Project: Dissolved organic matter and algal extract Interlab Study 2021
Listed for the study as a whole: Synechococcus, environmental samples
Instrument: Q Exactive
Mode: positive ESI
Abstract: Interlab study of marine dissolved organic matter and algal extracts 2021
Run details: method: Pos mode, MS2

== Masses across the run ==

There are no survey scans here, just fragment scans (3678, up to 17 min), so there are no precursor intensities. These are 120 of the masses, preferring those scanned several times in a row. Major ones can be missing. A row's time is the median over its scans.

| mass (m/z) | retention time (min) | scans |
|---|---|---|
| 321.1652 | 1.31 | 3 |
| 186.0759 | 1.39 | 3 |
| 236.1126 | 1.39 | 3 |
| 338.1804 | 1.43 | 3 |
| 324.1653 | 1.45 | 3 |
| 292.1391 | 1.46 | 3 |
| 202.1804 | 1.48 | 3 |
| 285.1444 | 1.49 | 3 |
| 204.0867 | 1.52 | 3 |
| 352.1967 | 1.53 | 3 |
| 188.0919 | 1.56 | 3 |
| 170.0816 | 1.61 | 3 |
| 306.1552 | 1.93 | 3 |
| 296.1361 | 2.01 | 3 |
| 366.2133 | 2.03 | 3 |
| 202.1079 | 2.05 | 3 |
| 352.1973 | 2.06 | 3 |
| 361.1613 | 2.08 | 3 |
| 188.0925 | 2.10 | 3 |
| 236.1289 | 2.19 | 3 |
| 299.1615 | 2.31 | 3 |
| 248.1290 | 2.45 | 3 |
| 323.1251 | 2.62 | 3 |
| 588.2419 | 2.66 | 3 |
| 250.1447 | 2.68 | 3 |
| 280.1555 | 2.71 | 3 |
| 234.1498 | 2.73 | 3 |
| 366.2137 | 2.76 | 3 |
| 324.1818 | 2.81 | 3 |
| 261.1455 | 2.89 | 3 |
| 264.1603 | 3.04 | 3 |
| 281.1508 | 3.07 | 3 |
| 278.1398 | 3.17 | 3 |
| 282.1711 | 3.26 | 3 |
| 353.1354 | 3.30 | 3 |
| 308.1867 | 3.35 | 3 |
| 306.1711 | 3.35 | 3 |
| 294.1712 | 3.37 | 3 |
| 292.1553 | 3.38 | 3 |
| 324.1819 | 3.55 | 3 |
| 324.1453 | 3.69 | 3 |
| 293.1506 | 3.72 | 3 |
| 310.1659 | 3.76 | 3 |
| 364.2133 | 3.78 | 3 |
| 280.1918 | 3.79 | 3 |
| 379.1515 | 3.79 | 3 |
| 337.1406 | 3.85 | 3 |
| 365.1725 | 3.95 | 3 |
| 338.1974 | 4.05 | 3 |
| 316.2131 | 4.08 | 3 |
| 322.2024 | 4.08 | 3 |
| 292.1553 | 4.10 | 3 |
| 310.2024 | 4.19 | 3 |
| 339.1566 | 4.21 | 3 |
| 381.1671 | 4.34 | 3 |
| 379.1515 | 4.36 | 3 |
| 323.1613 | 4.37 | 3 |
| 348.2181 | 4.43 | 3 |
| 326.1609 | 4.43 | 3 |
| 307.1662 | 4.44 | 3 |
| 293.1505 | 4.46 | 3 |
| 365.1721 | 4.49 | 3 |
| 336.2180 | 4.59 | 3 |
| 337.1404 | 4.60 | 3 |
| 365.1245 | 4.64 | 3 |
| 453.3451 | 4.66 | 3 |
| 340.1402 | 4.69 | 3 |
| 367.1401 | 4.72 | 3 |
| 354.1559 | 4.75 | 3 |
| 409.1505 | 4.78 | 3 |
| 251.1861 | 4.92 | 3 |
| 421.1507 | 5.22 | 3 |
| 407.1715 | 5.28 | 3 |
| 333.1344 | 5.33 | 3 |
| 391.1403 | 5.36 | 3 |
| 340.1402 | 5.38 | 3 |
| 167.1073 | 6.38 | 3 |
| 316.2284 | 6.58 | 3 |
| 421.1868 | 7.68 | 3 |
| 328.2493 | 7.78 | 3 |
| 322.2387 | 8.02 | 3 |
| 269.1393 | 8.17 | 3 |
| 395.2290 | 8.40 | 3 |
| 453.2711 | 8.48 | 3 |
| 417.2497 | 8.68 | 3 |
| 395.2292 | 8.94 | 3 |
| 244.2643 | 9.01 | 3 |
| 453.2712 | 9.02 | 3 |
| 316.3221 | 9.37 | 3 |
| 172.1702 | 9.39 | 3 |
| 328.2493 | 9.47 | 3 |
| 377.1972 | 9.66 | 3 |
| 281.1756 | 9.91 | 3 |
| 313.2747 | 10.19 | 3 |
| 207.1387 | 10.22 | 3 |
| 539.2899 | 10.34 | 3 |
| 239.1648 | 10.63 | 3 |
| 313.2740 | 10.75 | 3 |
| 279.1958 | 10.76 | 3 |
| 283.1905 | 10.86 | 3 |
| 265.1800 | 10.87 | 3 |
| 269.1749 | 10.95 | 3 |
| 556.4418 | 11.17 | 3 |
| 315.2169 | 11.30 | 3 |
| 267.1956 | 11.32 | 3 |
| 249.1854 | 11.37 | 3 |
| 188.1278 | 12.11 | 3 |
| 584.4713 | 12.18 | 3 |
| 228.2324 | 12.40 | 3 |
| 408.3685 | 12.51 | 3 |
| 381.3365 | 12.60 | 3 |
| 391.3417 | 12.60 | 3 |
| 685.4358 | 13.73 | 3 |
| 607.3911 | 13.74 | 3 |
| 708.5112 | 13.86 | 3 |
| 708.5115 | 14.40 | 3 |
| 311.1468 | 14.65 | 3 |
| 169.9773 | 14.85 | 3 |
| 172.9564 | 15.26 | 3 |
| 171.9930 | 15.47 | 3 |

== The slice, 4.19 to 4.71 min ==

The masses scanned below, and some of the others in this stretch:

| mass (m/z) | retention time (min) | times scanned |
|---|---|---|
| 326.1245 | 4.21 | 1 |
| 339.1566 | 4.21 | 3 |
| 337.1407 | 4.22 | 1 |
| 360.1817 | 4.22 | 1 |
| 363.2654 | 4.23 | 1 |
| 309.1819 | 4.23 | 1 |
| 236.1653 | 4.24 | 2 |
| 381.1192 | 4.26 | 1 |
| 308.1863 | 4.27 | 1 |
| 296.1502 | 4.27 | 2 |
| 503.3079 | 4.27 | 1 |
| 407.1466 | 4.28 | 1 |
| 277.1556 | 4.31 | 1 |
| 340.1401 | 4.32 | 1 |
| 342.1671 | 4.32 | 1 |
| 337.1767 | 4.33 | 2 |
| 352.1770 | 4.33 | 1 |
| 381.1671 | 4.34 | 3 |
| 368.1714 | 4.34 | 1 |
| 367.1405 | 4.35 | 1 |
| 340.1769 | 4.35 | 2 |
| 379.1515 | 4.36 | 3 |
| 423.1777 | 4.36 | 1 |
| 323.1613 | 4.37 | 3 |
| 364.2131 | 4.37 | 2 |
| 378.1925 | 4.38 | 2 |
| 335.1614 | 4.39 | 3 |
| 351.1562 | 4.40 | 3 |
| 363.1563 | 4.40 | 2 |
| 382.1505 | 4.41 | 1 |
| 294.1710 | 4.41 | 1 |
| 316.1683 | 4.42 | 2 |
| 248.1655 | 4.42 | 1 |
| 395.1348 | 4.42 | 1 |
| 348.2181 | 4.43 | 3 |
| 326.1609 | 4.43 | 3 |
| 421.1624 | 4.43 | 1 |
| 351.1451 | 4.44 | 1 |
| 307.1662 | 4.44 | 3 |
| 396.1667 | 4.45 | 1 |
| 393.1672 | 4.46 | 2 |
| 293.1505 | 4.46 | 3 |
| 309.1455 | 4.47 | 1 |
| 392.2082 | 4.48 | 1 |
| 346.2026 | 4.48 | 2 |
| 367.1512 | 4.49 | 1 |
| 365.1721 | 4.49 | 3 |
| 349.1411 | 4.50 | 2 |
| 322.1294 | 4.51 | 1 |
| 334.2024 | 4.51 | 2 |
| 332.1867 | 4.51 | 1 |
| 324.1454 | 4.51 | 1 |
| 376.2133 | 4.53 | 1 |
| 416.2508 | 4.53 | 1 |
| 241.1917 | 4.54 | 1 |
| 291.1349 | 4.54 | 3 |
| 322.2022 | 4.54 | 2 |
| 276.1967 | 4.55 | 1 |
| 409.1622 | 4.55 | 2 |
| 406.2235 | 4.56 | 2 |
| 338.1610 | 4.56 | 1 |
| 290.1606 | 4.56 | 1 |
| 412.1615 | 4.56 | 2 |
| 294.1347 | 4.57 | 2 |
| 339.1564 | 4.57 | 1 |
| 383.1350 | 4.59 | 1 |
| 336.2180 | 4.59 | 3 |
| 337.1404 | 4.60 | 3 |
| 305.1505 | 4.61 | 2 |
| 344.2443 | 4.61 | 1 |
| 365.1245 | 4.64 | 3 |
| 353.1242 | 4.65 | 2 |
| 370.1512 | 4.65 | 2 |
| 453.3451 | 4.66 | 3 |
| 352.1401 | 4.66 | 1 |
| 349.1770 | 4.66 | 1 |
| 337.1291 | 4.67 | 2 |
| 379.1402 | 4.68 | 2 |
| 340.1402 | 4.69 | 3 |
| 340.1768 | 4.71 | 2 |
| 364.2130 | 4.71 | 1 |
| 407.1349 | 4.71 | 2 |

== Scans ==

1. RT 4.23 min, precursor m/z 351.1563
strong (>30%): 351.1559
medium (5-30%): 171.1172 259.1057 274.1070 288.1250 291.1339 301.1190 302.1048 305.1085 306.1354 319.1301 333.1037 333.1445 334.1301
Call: The ion is C17H23N2O6+. Confidence 0.97.
Assigned peaks: m/z 171.1172 C13H15+; m/z 259.1057 C11H17NO6+•; m/z 274.1070 C15H16NO4+; m/z 288.1250 C16H18NO4+; m/z 291.1339 C15H19N2O4+; m/z 301.1190 C16H17N2O4+; m/z 302.1048 C16H16NO5+; m/z 306.1354 C16H20NO5+; m/z 319.1301 C16H19N2O5+; m/z 333.1445 C17H21N2O5+; m/z 334.1301 C17H20NO6+; m/z 351.1559 precursor

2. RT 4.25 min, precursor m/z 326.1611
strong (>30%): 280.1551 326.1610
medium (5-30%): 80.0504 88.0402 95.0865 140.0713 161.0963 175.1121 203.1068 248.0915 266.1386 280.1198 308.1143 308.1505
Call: Ion C16H24NO6+, likely [M+H]+ of C16H23NO6; structure open. Confidence 0.97. Class: Carboxylic acids and derivatives.
Assigned peaks: m/z 80.0504 C5H6N+; m/z 88.0402 C3H6NO2+; m/z 95.0865 C7H11+; m/z 140.0713 C7H10NO2+; m/z 161.0963 C11H13O+; m/z 175.1121 C12H15O+; m/z 203.1068 C13H15O2+; m/z 248.0915 C13H14NO4+; m/z 266.1386 C14H20NO4+; m/z 280.1198 C14H18NO5+; m/z 280.1551 C15H22NO4+; m/z 308.1505 C16H22NO5+; m/z 326.1610 precursor

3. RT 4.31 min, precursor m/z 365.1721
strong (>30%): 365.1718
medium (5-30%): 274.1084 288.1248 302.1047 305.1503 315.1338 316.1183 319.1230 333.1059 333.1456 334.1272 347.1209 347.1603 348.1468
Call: The ion is C18H25N2O6+. Confidence 0.91.
Assigned peaks: m/z 274.1084 C15H16NO4+; m/z 288.1248 C16H18NO4+; m/z 302.1047 C16H16NO5+; m/z 305.1503 C16H21N2O4+; m/z 315.1338 C17H19N2O4+; m/z 316.1183 C17H18NO5+; m/z 333.1456 C17H21N2O5+; m/z 347.1603 C18H23N2O5+; m/z 348.1468 C18H22NO6+; m/z 365.1718 precursor

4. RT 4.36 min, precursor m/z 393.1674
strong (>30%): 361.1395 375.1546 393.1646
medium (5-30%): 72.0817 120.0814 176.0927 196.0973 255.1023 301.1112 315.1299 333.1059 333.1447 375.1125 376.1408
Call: Best ion formula, uncertain: C19H25N2O7+. Confidence 0.82.
Assigned peaks: m/z 72.0817 C4H10N+; m/z 120.0814 C8H10N+; m/z 176.0927 C7H14NO4+; m/z 196.0973 C10H14NO3+; m/z 255.1023 C16H15O3+; m/z 333.1447 C17H21N2O5+; m/z 361.1395 C18H21N2O6+; m/z 375.1546 C19H23N2O6+; m/z 376.1408 C19H22NO7+; m/z 393.1646 precursor

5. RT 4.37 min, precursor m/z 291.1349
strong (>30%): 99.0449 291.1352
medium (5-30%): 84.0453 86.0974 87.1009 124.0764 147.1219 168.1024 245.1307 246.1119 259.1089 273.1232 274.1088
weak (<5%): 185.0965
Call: The ion is C15H19N2O4+. Confidence 0.99.
Assigned peaks: m/z 84.0453 C4H6NO+; m/z 86.0974 C5H12N+; m/z 99.0449 C5H7O2+; m/z 124.0764 C7H10NO+; m/z 168.1024 C9H14NO2+; m/z 185.0965 C13H13O+; m/z 245.1307 C14H17N2O2+; m/z 246.1119 C14H16NO3+; m/z 259.1089 C14H15N2O3+; m/z 273.1232 C15H17N2O3+; m/z 274.1088 C15H16NO4+; m/z 291.1352 precursor

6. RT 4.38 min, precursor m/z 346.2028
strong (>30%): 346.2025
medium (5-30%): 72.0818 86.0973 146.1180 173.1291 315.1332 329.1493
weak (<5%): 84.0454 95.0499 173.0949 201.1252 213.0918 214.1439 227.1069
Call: Best ion formula, uncertain: C20H28NO4+. Confidence 0.89.
Assigned peaks: m/z 72.0818 C4H10N+; m/z 84.0454 C4H6NO+; m/z 86.0973 C5H12N+; m/z 95.0499 C6H7O+; m/z 146.1180 C7H16NO2+; m/z 213.0918 C14H13O2+; m/z 214.1439 C11H20NO3+; m/z 227.1069 C15H15O2+; m/z 346.2025 precursor

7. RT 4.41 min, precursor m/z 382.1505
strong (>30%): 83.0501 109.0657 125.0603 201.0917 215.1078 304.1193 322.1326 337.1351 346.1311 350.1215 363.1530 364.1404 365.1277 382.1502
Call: The ion is C18H24NO8+. Confidence 1.00.
Assigned peaks: m/z 83.0501 C5H7O+; m/z 109.0657 C7H9O+; m/z 125.0603 C7H9O2+; m/z 201.0917 C13H13O2+; m/z 215.1078 C14H15O2+; m/z 304.1193 C16H18NO5+; m/z 346.1311 C18H20NO6+; m/z 364.1404 C18H22NO7+; m/z 382.1502 precursor

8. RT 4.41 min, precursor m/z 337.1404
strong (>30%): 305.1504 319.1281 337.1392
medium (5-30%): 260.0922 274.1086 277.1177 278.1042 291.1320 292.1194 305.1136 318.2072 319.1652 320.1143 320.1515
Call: Best ion formula, uncertain: C16H21N2O6+. Confidence 0.87.
Assigned peaks: m/z 260.0922 C14H14NO4+; m/z 274.1086 C15H16NO4+; m/z 277.1177 C14H17N2O4+; m/z 278.1042 C14H16NO5+; m/z 292.1194 C15H18NO5+; m/z 305.1136 C15H17N2O5+; m/z 319.1281 C16H19N2O5+; m/z 320.1143 C16H18NO6+; m/z 337.1392 precursor

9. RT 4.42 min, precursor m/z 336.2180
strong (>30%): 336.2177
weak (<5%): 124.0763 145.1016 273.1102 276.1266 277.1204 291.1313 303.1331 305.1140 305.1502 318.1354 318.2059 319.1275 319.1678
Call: The ion is C19H30NO4+.

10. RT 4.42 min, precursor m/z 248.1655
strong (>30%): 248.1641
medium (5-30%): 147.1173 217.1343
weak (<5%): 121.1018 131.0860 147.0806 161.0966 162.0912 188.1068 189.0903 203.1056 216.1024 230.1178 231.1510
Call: The ion is C15H22NO2+. Confidence 0.93.
Assigned peaks: m/z 131.0860 C10H11+; m/z 147.0806 C10H11O+; m/z 147.1173 C11H15+; m/z 161.0966 C11H13O+; m/z 162.0912 C10H12NO+; m/z 188.1068 C12H14NO+; m/z 248.1641 precursor

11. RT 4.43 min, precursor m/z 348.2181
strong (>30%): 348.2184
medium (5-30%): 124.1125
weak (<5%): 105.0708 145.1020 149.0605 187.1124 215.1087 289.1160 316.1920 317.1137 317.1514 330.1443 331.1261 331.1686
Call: The ion is C20H30NO4+. Confidence 0.95.
Assigned peaks: m/z 105.0708 C8H9+; m/z 124.1125 C8H14N+; m/z 145.1020 C11H13+; m/z 149.0605 C9H9O2+; m/z 187.1124 C13H15O+; m/z 215.1087 C14H15O2+; m/z 316.1920 C19H26NO3+; m/z 348.2184 precursor

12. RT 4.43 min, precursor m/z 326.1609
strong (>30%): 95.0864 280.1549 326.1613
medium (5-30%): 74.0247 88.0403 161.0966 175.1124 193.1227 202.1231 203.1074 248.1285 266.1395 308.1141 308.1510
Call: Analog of 3-Pyrrolidineacetic acid, 2-carboxy-4-[(1Z,3E,5R)-5-carboxy-1-methyl-1,3-hexadien-1-yl]-, (2S,3S,4S)- (CC(=CC=CC(C)C(=O)O)C1CNC(C(=O)O)C1CC(=O)O); mass difference +14.0157, +CH2. Ion C16H24NO6+, neutral C16H23NO6. The formula is firmer than the structure.
Assigned peaks: m/z 88.0403 C3H6NO2+; m/z 95.0864 C7H11+; m/z 161.0966 C11H13O+; m/z 175.1124 C12H15O+; m/z 193.1227 C12H17O2+; m/z 202.1231 C13H16NO+; m/z 203.1074 C13H15O2+; m/z 248.1285 C14H18NO3+; m/z 266.1395 C14H20NO4+; m/z 280.1549 C15H22NO4+; m/z 308.1510 C16H22NO5+; m/z 326.1613 precursor

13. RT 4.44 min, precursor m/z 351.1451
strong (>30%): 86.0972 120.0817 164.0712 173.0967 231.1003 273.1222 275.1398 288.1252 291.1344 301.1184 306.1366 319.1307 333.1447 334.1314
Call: By mass alone: 120.0817 C8H10N+, 86.0972 C5H12N+. Commonly read as 120.0817 (phenylalanine immonium), 86.0972 (leucine or isoleucine immonium), though other structures fit.

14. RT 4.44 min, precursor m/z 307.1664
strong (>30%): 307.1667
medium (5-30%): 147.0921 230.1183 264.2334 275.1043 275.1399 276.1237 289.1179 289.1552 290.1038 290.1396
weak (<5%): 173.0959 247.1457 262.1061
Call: The ion is C16H23N2O4+. Confidence 0.97.
Assigned peaks: m/z 147.0921 C9H11N2+; m/z 173.0959 C12H13O+; m/z 230.1183 C14H16NO2+; m/z 247.1457 C14H19N2O2+; m/z 275.1399 C15H19N2O3+; m/z 276.1237 C15H18NO4+; m/z 289.1552 C16H21N2O3+; m/z 290.1396 C16H20NO4+; m/z 307.1667 precursor

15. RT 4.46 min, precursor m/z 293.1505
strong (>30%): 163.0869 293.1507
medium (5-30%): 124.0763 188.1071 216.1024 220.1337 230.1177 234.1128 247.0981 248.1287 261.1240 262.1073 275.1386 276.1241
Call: Ion C15H21N2O4+, likely [M+H]+ of C15H20N2O4; structure open. Confidence 0.86.
Chance of each structure for C15H20N2O4 [M+H]+: Epiderstatin, CC1CC(C)C(O)=NC1=CC(=O)CC1CC(=O)N=C(O)C1 (9%); Bripiodionen, CC(C)C1OC(=C2C(=O)C(CC(N)=O)N=C2O)C=CC1C (7%); other (84%)
Assigned peaks: m/z 124.0763 C7H10NO+; m/z 163.0869 C9H11N2O+; m/z 188.1071 C12H14NO+; m/z 216.1024 C13H14NO2+; m/z 220.1337 C13H18NO2+; m/z 230.1177 C14H16NO2+; m/z 234.1128 C13H16NO3+; m/z 247.0981 C14H15O4+; m/z 248.1287 C14H18NO3+; m/z 261.1240 C14H17N2O3+; m/z 262.1073 C14H16NO4+; m/z 275.1386 C15H19N2O3+; m/z 276.1241 C15H18NO4+; m/z 293.1507 precursor

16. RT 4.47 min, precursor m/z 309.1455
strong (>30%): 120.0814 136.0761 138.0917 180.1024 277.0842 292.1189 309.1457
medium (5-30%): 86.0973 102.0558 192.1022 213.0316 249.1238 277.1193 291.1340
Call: Ion C15H21N2O5+, likely [M+H]+ of C15H20N2O5; structure open. Confidence 0.95.
Chance of each structure for C15H20N2O5 [M+H]+: COC(=O)C(Cc1ccccc1)NC(=O)C(N)CCC(=O)O (6%); COC(=O)CC(N)C(=O)NC(Cc1ccccc1)C(=O)OC (5%); COC(=O)C(Cc1ccccc1)NC(=O)CCC(N)C(=O)O (in silico) (3%); other (86%)
Assigned peaks: m/z 86.0973 C5H12N+; m/z 102.0558 C4H8NO2+; m/z 120.0814 C8H10N+; m/z 136.0761 C8H10NO+; m/z 138.0917 C8H12NO+; m/z 180.1024 C10H14NO2+; m/z 192.1022 C11H14NO2+; m/z 249.1238 C13H17N2O3+; m/z 277.1193 C14H17N2O4+; m/z 291.1340 C15H19N2O4+; m/z 292.1189 C15H18NO5+; m/z 309.1457 precursor

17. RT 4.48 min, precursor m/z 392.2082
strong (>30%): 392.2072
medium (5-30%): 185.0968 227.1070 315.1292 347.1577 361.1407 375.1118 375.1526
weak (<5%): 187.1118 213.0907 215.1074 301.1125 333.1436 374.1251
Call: Best ion formula, uncertain: C21H30NO6+. This scan alone may not settle the call. Confidence 0.85.
Assigned peaks: m/z 185.0968 C13H13O+; m/z 187.1118 C13H15O+; m/z 213.0907 C14H13O2+; m/z 215.1074 C14H15O2+; m/z 227.1070 C15H15O2+; m/z 392.2072 precursor

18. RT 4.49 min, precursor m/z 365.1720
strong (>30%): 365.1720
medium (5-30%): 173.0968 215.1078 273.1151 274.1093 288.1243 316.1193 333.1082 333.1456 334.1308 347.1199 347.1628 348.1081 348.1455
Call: Best ion formula, uncertain: C18H25N2O6+. Confidence 0.72.
Assigned peaks: m/z 173.0968 C12H13O+; m/z 215.1078 C14H15O2+; m/z 273.1151 C16H17O4+; m/z 274.1093 C15H16NO4+; m/z 288.1243 C16H18NO4+; m/z 316.1193 C17H18NO5+; m/z 333.1456 C17H21N2O5+; m/z 334.1308 C17H20NO6+; m/z 347.1628 C18H23N2O5+; m/z 348.1455 C18H22NO6+; m/z 365.1720 precursor

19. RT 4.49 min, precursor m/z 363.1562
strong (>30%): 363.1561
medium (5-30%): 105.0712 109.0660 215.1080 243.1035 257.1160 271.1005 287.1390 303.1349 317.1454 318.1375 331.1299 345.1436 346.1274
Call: Best ion formula, uncertain: C18H23N2O6+. Confidence 0.78.
Assigned peaks: m/z 105.0712 C8H9+; m/z 109.0660 C7H9O+; m/z 215.1080 C14H15O2+; m/z 243.1035 C15H15O3+; m/z 257.1160 C11H17N2O5+; m/z 287.1390 C16H19N2O3+; m/z 303.1349 C16H19N2O4+; m/z 331.1299 C17H19N2O5+; m/z 345.1436 C18H21N2O5+; m/z 363.1561 precursor

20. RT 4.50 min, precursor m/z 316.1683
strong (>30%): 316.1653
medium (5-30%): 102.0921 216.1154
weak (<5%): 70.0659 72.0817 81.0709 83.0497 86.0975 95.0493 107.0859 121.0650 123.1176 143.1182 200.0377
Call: By mass alone: 123.1176 C9H15+, 107.0859 C8H11+, 86.0975 C5H12N+, 81.0709 C6H9+, 72.0817 C4H10N+, 70.0659 C4H8N+. Commonly read as 86.0975 (leucine or isoleucine immonium), 70.0659 (proline immonium), though other structures fit. Candidate ion formulas, none certain: C14H26N3O3S+, score 0.45; C17H22N3O3+, score 0.13.

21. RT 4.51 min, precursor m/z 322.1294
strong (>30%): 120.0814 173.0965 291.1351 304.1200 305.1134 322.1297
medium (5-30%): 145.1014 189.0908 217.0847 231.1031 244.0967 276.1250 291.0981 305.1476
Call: Best ion formula, uncertain: C16H20NO6+. Confidence 0.72.
Assigned peaks: m/z 120.0814 C8H10N+; m/z 145.1014 C11H13+; m/z 173.0965 C12H13O+; m/z 189.0908 C12H13O2+; m/z 231.1031 C14H15O3+; m/z 244.0967 C14H14NO3+; m/z 276.1250 C15H18NO4+; m/z 304.1200 C16H18NO5+; m/z 322.1297 precursor

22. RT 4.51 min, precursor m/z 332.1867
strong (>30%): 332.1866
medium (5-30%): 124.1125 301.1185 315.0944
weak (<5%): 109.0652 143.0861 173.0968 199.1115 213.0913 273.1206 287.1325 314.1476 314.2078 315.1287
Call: Best ion formula, uncertain: C19H26NO4+. Confidence 0.72.
Assigned peaks: m/z 109.0652 C7H9O+; m/z 143.0861 C11H11+; m/z 173.0968 C12H13O+; m/z 199.1115 C14H15O+; m/z 213.0913 C14H13O2+; m/z 332.1866 precursor

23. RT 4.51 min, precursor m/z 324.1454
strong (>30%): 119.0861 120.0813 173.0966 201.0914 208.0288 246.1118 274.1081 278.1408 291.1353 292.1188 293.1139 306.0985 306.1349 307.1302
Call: The ion is C16H22NO6+. Confidence 0.96.
Assigned peaks: m/z 119.0861 C9H11+; m/z 120.0813 C8H10N+; m/z 173.0966 C12H13O+; m/z 201.0914 C13H13O2+; m/z 246.1118 C14H16NO3+; m/z 274.1081 C15H16NO4+; m/z 278.1408 C15H20NO4+; m/z 292.1188 C15H18NO5+; m/z 306.1349 C16H20NO5+

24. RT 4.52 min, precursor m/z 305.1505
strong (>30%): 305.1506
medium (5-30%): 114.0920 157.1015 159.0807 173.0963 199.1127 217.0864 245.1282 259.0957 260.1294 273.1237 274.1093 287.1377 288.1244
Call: Best ion formula, uncertain: C16H21N2O4+. Confidence 0.72.
Assigned peaks: m/z 114.0920 C6H12NO+; m/z 157.1015 C12H13+; m/z 159.0807 C11H11O+; m/z 173.0963 C12H13O+; m/z 199.1127 C14H15O+; m/z 217.0864 C13H13O3+; m/z 245.1282 C14H17N2O2+; m/z 260.1294 C15H18NO3+; m/z 273.1237 C15H17N2O3+; m/z 274.1093 C15H16NO4+; m/z 288.1244 C16H18NO4+; m/z 305.1506 precursor

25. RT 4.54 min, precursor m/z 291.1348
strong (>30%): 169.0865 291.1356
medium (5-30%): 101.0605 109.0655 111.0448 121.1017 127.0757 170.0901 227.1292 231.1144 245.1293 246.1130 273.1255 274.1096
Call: The ion is C15H19N2O4+. Confidence 0.99.
Assigned peaks: m/z 101.0605 C5H9O2+; m/z 109.0655 C7H9O+; m/z 111.0448 C6H7O2+; m/z 127.0757 C7H11O2+; m/z 169.0865 C9H13O3+; m/z 231.1144 C13H15N2O2+; m/z 245.1293 C14H17N2O2+; m/z 246.1130 C14H16NO3+; m/z 273.1255 C15H17N2O3+; m/z 274.1096 C15H16NO4+; m/z 291.1356 precursor

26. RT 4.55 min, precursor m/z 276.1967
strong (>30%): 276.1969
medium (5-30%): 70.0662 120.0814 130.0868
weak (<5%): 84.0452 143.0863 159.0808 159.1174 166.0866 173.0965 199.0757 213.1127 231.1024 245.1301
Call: The ion is C17H26NO2+. Confidence 0.99.
Assigned peaks: m/z 70.0662 C4H8N+; m/z 84.0452 C4H6NO+; m/z 120.0814 C8H10N+; m/z 130.0868 C6H12NO2+; m/z 143.0863 C11H11+; m/z 159.0808 C11H11O+; m/z 159.1174 C12H15+; m/z 166.0866 C9H12NO2+; m/z 173.0965 C12H13O+; m/z 276.1969 precursor

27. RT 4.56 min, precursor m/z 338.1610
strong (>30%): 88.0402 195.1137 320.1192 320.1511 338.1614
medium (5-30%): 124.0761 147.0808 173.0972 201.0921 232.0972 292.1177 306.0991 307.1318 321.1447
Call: The ion is C17H24NO6+. Confidence 0.93.
Assigned peaks: m/z 88.0402 C3H6NO2+; m/z 124.0761 C7H10NO+; m/z 147.0808 C10H11O+; m/z 173.0972 C12H13O+; m/z 201.0921 C13H13O2+; m/z 232.0972 C13H14NO3+; m/z 292.1177 C15H18NO5+; m/z 320.1511 C17H22NO5+; m/z 338.1614 precursor

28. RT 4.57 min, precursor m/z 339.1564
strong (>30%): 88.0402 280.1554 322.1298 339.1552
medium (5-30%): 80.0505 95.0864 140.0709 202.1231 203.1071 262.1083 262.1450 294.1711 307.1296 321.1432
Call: Best ion formula, uncertain: C19H24NaO4+. This ion alone may not settle the call.

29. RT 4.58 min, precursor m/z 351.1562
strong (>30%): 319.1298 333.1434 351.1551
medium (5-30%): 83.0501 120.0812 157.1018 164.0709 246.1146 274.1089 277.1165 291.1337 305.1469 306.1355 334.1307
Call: Best ion formula, uncertain: C17H23N2O6+. Confidence 0.67.
Assigned peaks: m/z 83.0501 C5H7O+; m/z 120.0812 C8H10N+; m/z 157.1018 C12H13+; m/z 164.0709 C9H10NO2+; m/z 246.1146 C14H16NO3+; m/z 274.1089 C15H16NO4+; m/z 291.1337 C15H19N2O4+; m/z 306.1355 C16H20NO5+; m/z 319.1298 C16H19N2O5+; m/z 334.1307 C17H20NO6+; m/z 351.1551 precursor

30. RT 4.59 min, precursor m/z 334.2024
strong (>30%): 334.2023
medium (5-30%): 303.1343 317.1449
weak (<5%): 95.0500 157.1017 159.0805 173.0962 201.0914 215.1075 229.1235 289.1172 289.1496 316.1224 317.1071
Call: Best ion formula, uncertain: C19H28NO4+. Confidence 0.81.
Assigned peaks: m/z 95.0500 C6H7O+; m/z 157.1017 C12H13+; m/z 159.0805 C11H11O+; m/z 173.0962 C12H13O+; m/z 201.0914 C13H13O2+; m/z 215.1075 C14H15O2+; m/z 229.1235 C15H17O2+; m/z 334.2023 precursor

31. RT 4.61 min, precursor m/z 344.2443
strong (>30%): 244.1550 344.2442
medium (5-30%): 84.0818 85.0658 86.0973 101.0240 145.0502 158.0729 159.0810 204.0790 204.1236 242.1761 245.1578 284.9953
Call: Best ion formula, uncertain: C18H34NO5+. Confidence 0.75.
Assigned peaks: m/z 84.0818 C5H10N+; m/z 85.0658 C5H9O+; m/z 86.0973 C5H12N+; m/z 101.0240 C4H5O3+; m/z 145.0502 C6H9O4+; m/z 158.0729 C11H10O+•; m/z 159.0810 C11H11O+; m/z 204.1236 C9H18NO4+; m/z 242.1761 C13H24NO3+; m/z 244.1550 C12H22NO4+; m/z 344.2442 precursor

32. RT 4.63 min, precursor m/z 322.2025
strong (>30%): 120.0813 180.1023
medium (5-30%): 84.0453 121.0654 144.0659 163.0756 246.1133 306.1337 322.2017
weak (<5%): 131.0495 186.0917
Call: Ion C18H28NO4+, likely [M+H]+ of C18H27NO4; structure open. Confidence 0.87. Class: Carboxylic acids and derivatives.
Assigned peaks: m/z 84.0453 C4H6NO+; m/z 120.0813 C8H10N+; m/z 121.0654 C8H9O+; m/z 144.0659 C6H10NO3+; m/z 163.0756 C10H11O2+; m/z 180.1023 C10H14NO2+; m/z 322.2017 precursor

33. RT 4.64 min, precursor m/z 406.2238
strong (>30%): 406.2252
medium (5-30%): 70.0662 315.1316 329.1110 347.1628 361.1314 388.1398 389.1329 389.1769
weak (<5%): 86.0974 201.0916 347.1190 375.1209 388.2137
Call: The ion is C22H32NO6+. This scan alone may not settle the call. Confidence 0.95.
Assigned peaks: m/z 201.0916 C13H13O2+; m/z 388.2137 C22H30NO5+; m/z 406.2252 precursor

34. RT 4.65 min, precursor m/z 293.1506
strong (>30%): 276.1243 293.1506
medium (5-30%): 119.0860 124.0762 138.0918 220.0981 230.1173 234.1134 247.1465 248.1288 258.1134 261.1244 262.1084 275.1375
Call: Ion C15H21N2O4+, likely [M+H]+ of C15H20N2O4; structure open. Confidence 0.84.
Chance of each structure for C15H20N2O4 [M+H]+: Epiderstatin, CC1CC(C)C(O)=NC1=CC(=O)CC1CC(=O)N=C(O)C1 (9%); Bripiodionen, CC(C)C1OC(=C2C(=O)C(CC(N)=O)N=C2O)C=CC1C (7%); other (84%)
Assigned peaks: m/z 119.0860 C9H11+; m/z 124.0762 C7H10NO+; m/z 138.0918 C8H12NO+; m/z 220.0981 C12H14NO3+; m/z 230.1173 C14H16NO2+; m/z 234.1134 C13H16NO3+; m/z 247.1465 C14H19N2O2+; m/z 248.1288 C14H18NO3+; m/z 258.1134 C15H16NO3+; m/z 261.1244 C14H17N2O3+; m/z 262.1084 C14H16NO4+; m/z 276.1243 C15H18NO4+; m/z 293.1506 precursor

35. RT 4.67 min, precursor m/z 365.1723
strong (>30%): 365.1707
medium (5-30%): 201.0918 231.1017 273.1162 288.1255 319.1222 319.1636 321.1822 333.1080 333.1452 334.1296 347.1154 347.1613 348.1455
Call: Best ion formula, uncertain: C18H25N2O6+. Confidence 0.87.
Assigned peaks: m/z 201.0918 C13H13O2+; m/z 231.1017 C14H15O3+; m/z 288.1255 C16H18NO4+; m/z 321.1822 C17H25N2O4+; m/z 333.1452 C17H21N2O5+; m/z 334.1296 C17H20NO6+; m/z 347.1613 C18H23N2O5+; m/z 348.1455 C18H22NO6+; m/z 365.1707 precursor

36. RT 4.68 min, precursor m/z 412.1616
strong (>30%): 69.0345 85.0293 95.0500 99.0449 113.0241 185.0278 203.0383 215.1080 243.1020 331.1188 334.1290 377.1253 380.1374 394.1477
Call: Best ion formula, uncertain: C19H26NO9+. Confidence 0.78.
Assigned peaks: m/z 69.0345 C4H5O+; m/z 85.0293 C4H5O2+; m/z 95.0500 C6H7O+; m/z 99.0449 C5H7O2+; m/z 113.0241 C5H5O3+; m/z 215.1080 C14H15O2+; m/z 243.1020 C15H15O3+; m/z 331.1188 C18H19O6+; m/z 334.1290 C17H20NO6+; m/z 377.1253 C19H21O8+; m/z 380.1374 C18H22NO8+

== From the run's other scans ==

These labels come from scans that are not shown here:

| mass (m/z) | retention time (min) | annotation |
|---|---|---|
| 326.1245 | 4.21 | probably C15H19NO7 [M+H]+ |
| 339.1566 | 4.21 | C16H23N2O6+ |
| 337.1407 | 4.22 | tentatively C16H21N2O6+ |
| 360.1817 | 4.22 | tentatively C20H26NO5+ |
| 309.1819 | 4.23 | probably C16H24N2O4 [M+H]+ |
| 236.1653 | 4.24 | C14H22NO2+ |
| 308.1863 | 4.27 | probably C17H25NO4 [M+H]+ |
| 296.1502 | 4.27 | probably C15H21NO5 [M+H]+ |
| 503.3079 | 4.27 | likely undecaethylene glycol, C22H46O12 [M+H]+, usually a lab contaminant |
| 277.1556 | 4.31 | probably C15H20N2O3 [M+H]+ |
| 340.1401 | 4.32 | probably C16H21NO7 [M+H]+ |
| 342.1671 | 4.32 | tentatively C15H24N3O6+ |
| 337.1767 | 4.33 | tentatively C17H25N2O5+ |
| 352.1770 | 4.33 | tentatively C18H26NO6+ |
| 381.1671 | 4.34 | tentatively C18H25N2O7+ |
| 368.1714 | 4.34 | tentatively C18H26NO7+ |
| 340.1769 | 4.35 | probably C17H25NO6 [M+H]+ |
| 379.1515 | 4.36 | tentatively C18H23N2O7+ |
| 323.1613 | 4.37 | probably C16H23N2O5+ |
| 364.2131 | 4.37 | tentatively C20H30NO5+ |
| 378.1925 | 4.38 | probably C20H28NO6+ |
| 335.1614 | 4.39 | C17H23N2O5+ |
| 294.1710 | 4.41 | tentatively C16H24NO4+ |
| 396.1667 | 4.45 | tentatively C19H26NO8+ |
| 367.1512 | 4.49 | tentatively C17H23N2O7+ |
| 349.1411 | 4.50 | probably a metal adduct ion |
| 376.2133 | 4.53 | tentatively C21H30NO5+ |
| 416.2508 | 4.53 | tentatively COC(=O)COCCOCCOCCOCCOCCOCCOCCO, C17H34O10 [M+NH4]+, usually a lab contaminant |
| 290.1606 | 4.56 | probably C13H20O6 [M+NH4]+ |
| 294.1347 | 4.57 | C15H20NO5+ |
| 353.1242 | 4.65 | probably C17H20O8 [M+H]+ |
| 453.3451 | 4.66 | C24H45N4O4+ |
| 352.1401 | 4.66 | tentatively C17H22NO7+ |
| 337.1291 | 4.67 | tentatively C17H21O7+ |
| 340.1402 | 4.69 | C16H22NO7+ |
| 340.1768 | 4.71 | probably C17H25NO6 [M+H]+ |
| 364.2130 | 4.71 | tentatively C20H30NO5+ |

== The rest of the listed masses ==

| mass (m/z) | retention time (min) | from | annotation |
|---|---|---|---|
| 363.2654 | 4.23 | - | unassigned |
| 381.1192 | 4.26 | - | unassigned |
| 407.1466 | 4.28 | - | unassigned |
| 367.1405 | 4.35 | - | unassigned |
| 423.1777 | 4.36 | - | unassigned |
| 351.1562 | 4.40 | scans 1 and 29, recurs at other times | C17H23N2O6+ (perhaps background, or a peak's tail) |
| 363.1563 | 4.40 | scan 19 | tentatively C18H23N2O6+ |
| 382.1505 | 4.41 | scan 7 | C18H24NO8+ |
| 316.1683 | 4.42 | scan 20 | unassigned |
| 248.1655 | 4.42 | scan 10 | C15H22NO2+ |
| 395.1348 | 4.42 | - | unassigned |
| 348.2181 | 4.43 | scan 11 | C20H30NO4+ |
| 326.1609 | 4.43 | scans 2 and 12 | probably C16H23NO6 [M+H]+ |
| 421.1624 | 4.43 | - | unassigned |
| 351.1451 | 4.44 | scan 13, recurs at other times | unassigned (perhaps background, or a peak's tail) |
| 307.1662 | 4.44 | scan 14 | C16H23N2O4+ |
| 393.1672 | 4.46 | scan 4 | tentatively C19H25N2O7+ |
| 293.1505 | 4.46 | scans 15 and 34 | probably C15H20N2O4 [M+H]+ |
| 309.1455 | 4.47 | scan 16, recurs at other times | probably C15H20N2O5 [M+H]+ (perhaps background, or a peak's tail) |
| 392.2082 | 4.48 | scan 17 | tentatively C21H30NO6+ |
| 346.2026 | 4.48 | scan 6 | tentatively C20H28NO4+ |
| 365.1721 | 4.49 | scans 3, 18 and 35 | C18H25N2O6+ |
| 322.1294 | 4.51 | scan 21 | tentatively C16H20NO6+ |
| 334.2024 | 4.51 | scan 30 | tentatively C19H28NO4+ |
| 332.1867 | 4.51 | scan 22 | tentatively C19H26NO4+ |
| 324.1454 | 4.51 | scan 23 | C16H22NO6+ |
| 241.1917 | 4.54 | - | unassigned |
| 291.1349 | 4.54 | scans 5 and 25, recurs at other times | C15H19N2O4+ (perhaps background, or a peak's tail) |
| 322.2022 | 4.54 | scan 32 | probably C18H27NO4 [M+H]+ |
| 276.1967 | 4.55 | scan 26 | C17H26NO2+ |
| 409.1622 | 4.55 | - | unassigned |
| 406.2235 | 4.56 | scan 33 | probably C22H32NO6+ |
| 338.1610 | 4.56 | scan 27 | C17H24NO6+ |
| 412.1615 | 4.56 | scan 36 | tentatively C19H26NO9+ |
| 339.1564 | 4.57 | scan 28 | tentatively C19H24NaO4+ |
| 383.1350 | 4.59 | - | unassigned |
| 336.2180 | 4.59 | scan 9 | probably C19H30NO4+ |
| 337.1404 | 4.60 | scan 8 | tentatively C16H21N2O6+ |
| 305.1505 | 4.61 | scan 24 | tentatively C16H21N2O4+ |
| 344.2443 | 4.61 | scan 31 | tentatively C18H34NO5+ |
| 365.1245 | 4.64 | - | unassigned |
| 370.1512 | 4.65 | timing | probably [M+NH4]+ of the molecule that gives 353.1242 (C17H20O8) |
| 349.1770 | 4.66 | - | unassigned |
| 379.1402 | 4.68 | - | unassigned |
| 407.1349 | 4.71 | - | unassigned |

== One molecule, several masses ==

- At 4.65 min, 2 masses probably come from one molecule, C17H20O8: 353.1242 [M+H]+ and 370.1512 [M+NH4]+.